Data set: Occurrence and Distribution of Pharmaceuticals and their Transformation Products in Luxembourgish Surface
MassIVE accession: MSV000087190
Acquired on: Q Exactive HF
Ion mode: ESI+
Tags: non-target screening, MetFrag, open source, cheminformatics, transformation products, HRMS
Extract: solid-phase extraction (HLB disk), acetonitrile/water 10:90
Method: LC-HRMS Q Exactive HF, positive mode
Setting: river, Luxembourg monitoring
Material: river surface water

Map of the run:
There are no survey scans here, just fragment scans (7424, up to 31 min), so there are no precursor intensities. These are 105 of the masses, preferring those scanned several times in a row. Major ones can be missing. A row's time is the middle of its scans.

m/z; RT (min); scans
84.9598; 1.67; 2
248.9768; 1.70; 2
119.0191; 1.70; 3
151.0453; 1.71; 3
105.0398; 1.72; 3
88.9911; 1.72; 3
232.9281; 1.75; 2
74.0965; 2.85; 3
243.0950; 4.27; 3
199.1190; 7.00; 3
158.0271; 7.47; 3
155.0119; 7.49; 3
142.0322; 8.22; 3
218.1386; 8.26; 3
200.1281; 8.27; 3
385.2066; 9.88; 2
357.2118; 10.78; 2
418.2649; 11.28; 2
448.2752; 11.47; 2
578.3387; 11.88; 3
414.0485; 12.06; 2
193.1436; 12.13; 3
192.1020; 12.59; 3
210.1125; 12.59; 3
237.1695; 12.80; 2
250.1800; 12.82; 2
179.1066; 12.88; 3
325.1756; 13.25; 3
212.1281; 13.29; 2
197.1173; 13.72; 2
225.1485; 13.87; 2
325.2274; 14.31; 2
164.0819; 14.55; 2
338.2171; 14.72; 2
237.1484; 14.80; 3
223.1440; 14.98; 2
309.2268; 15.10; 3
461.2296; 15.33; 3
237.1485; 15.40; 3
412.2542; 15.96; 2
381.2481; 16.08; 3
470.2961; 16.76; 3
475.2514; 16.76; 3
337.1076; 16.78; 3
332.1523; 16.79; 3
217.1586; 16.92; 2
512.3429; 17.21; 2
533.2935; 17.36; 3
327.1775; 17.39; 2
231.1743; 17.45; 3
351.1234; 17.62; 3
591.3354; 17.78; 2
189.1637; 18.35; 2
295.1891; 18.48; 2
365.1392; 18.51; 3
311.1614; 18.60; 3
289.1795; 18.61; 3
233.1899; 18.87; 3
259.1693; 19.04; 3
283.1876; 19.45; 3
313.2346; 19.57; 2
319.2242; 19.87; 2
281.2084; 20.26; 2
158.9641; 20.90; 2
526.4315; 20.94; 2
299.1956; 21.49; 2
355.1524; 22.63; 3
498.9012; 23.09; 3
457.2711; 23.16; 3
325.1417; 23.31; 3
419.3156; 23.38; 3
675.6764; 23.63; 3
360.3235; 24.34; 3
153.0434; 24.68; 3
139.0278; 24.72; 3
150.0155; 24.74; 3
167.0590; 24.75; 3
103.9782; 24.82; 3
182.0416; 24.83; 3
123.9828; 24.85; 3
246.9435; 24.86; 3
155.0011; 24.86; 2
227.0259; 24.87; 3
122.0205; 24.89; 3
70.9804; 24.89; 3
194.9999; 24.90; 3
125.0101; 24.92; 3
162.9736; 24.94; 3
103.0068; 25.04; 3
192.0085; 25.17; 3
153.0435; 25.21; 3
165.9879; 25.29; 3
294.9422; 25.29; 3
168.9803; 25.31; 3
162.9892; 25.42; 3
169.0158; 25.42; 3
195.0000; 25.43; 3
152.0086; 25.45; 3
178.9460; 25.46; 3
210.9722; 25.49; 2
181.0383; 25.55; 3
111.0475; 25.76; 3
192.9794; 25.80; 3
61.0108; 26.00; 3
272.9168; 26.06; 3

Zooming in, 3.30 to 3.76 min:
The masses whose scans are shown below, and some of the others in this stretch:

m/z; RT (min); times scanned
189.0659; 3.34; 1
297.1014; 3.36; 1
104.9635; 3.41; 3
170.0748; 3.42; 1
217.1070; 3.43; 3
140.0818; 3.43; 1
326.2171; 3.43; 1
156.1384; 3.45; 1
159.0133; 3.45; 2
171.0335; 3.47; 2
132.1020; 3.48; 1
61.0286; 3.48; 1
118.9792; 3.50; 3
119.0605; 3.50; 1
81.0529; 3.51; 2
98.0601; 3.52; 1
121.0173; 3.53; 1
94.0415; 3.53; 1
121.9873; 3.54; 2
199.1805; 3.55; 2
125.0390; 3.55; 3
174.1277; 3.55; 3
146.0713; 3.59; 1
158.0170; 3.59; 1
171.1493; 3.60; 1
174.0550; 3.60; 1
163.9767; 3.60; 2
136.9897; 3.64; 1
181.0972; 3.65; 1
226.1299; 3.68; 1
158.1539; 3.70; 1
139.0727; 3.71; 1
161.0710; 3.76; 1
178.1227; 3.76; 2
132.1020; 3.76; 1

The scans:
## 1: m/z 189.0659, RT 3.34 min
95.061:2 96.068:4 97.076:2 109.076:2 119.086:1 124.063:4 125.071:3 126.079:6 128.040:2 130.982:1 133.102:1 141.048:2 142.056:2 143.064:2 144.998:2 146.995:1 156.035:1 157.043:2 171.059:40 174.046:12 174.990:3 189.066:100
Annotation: Tentative composition C10H9N2O2+.

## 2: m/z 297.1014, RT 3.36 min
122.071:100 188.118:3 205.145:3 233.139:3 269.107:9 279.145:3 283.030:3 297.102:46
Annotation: Fragment formulas: 269.107 C11H17N4O2S+, 122.071 C6H8N3+. Tentative composition C12H17N4O3S+. Estimated probability 0.78.

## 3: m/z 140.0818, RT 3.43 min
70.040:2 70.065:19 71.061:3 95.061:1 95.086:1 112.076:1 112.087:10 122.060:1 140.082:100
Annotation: Assigned product ions: 112.087 C5H10N3+, 95.061 C5H7N2+, 71.061 C3H7N2+, 70.065 C4H8N+. Likely formula C6H9N3O ([M+H]+, ion C6H10N3O+). Estimated probability 0.96.

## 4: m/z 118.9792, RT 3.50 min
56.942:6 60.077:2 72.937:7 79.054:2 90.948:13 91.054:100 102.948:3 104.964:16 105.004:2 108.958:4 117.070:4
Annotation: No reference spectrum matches. No confident formula. Precursor loses C2H4 to 90.948.

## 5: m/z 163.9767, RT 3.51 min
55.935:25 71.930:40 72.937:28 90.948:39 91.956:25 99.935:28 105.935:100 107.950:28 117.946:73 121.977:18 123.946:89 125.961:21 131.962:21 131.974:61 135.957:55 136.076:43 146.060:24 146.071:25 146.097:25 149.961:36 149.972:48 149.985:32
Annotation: Reads as inorganic or metal-containing ion. Estimated probability 0.80.

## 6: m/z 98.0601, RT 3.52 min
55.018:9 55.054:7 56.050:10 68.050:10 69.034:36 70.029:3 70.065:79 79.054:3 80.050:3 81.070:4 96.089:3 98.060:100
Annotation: The ion is C5H8NO+. Estimated probability 1.00.

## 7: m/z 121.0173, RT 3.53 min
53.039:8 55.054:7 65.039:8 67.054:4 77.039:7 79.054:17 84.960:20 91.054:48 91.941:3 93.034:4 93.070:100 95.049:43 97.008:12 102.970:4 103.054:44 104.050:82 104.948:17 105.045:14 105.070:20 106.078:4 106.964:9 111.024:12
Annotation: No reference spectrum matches. No confident formula.

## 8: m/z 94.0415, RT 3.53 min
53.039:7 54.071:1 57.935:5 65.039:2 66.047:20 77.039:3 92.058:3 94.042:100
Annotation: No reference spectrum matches. No confident formula. Precursor loses CO to 66.047. By mass alone: 77.039 C6H5+, 65.039 C5H5+, 53.039 C4H5+.

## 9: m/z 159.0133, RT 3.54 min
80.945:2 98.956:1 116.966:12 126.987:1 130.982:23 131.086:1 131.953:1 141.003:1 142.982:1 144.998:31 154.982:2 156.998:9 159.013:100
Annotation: Reads as inorganic or metal-containing ion. This scan alone may not settle the call. Estimated probability 0.78.

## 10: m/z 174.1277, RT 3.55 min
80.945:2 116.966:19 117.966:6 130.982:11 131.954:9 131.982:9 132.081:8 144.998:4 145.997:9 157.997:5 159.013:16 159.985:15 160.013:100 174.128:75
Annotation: Tentative composition C12H16N+. Another ion of the same compound would help confirm this. Some main peaks are unassigned, so the spectrum may be mixed.

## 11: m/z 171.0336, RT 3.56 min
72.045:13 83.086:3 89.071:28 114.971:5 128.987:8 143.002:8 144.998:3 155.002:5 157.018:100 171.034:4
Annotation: Likely calcium adduct ion: CaC7H10NNa+. Estimated probability 0.72.

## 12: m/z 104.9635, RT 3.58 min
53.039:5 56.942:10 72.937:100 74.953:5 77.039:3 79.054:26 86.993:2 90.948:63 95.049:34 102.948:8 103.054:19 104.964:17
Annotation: Likely iron adduct ion: FeCH5O2+. Estimated probability 0.97.

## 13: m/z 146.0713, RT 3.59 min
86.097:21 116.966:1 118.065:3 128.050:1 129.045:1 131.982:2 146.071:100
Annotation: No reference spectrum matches. No confident formula. By mass alone: 118.065 C8H8N+, 86.097 C5H12N+. Commonly read as 86.097 (leucine or isoleucine immonium), though other structures fit.

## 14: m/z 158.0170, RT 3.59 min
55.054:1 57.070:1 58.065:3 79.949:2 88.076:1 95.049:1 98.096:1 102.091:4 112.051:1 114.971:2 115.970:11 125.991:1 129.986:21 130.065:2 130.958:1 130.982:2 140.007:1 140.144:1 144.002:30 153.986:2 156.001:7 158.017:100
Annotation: Reads as metal adduct ion. Estimated probability 0.65.

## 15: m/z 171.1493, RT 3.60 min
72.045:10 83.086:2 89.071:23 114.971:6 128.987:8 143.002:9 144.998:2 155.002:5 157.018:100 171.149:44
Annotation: Fragments: 89.071 C3H9N2O+, 72.045 C3H6NO+. Tentative composition C9H19N2O+. Some main peaks are unassigned, so the spectrum may be mixed.

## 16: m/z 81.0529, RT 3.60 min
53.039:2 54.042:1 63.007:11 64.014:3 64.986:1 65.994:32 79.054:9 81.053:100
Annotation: Tentative composition C5H6N+. The selected precursor is its M+1 isotope peak.

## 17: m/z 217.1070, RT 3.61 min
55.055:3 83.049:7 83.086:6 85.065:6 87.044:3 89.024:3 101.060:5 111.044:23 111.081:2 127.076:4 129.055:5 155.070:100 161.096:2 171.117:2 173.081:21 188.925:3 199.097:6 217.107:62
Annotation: [M+H]+ of C10H16O5; a weak lead is Lactone G (AA-DEG), O=C1CCCCC(=O)OCCOCCO1 or something close to it. Estimated probability 0.61.
Structure candidates for C10H16O5 [M+H]+, most likely first:
46% Lactone G (AA-DEG), O=C1CCCCC(=O)OCCOCCO1
54% other

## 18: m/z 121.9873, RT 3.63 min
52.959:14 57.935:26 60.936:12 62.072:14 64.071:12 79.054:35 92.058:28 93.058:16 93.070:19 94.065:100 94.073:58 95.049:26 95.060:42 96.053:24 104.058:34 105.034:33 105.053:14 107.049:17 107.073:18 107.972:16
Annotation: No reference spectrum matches. No confident formula.

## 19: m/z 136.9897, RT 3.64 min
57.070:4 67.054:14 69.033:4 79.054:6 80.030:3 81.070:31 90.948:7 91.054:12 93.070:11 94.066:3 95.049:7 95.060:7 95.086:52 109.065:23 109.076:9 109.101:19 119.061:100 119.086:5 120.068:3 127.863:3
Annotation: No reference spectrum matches. No confident formula.

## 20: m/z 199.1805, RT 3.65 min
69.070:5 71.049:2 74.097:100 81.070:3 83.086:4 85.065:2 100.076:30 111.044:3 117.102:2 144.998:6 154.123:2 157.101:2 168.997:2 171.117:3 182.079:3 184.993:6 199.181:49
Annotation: Peaks explained: 100.076 C5H10NO+, 83.086 C6H11+, 74.097 C4H12N+, 69.070 C5H9+. [M+H]+ of C11H22N2O; a weak lead is 3-cyclohexyl-1,1-diethylurea, CCN(CC)C(=O)NC1CCCCC1 or something close to it. Estimated probability 0.51. Class: Organic carbonic acids and derivatives.
Structure candidates for C11H22N2O [M+H]+, most likely first:
28% 3-cyclohexyl-1,1-diethylurea, CCN(CC)C(=O)NC1CCCCC1
72% other

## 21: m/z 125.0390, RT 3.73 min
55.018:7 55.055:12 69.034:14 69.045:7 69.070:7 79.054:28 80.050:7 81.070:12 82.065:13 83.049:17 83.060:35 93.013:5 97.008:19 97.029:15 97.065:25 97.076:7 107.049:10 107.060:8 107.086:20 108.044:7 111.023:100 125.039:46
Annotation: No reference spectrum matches. No confident formula. Precursor loses C2H4 to 97.008.

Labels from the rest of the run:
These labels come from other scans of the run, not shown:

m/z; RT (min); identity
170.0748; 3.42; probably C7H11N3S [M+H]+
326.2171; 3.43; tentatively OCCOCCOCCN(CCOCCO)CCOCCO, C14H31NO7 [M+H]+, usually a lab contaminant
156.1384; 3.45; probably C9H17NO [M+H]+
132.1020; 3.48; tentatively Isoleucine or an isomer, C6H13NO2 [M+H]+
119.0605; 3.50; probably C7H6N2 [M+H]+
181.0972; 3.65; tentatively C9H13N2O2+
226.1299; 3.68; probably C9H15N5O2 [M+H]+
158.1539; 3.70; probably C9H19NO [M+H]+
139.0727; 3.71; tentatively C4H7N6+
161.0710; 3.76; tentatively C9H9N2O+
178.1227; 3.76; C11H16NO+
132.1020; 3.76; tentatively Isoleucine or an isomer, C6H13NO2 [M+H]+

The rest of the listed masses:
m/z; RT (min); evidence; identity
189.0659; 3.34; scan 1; tentatively C10H9N2O2+
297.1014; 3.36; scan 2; tentatively C12H17N4O3S+
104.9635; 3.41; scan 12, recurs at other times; probably an iron adduct ion (perhaps background, or a peak's tail)
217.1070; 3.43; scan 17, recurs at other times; tentatively Lactone G (AA-DEG) or an isomer, C10H16O5 [M+H]+, usually a lab contaminant (perhaps background, or a peak's tail)
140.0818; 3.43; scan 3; probably C6H9N3O [M+H]+
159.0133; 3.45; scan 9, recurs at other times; probably an inorganic or metal-containing ion (perhaps background, or a peak's tail)
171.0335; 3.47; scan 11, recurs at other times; probably a calcium adduct ion (perhaps background, or a peak's tail)
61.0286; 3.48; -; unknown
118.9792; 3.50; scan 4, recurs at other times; unknown (perhaps background, or a peak's tail)
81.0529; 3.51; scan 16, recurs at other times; perhaps an isotope peak of C5H6N+ (perhaps background, or a peak's tail)
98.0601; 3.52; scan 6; C5H8NO+
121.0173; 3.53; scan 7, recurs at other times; unknown (perhaps background, or a peak's tail)
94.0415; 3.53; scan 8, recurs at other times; unknown (perhaps background, or a peak's tail)
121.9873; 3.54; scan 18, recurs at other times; unknown (perhaps background, or a peak's tail)
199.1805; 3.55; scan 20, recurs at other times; tentatively 3-cyclohexyl-1,1-diethylurea or an isomer, C11H22N2O [M+H]+ (perhaps background, or a peak's tail)
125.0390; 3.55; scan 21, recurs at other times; unknown (perhaps background, or a peak's tail)
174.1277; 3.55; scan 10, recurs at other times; tentatively C12H16N+ (the spectrum may be mixed) (perhaps background, or a peak's tail)
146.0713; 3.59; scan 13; unknown
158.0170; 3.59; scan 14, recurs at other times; probably a metal adduct ion (perhaps background, or a peak's tail)
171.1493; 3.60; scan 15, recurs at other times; tentatively C9H19N2O+ (the spectrum may be mixed) (perhaps background, or a peak's tail)
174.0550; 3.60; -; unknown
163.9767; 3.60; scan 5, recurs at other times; probably an inorganic or metal-containing ion (perhaps background, or a peak's tail)
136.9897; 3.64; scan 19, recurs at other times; unknown (perhaps background, or a peak's tail)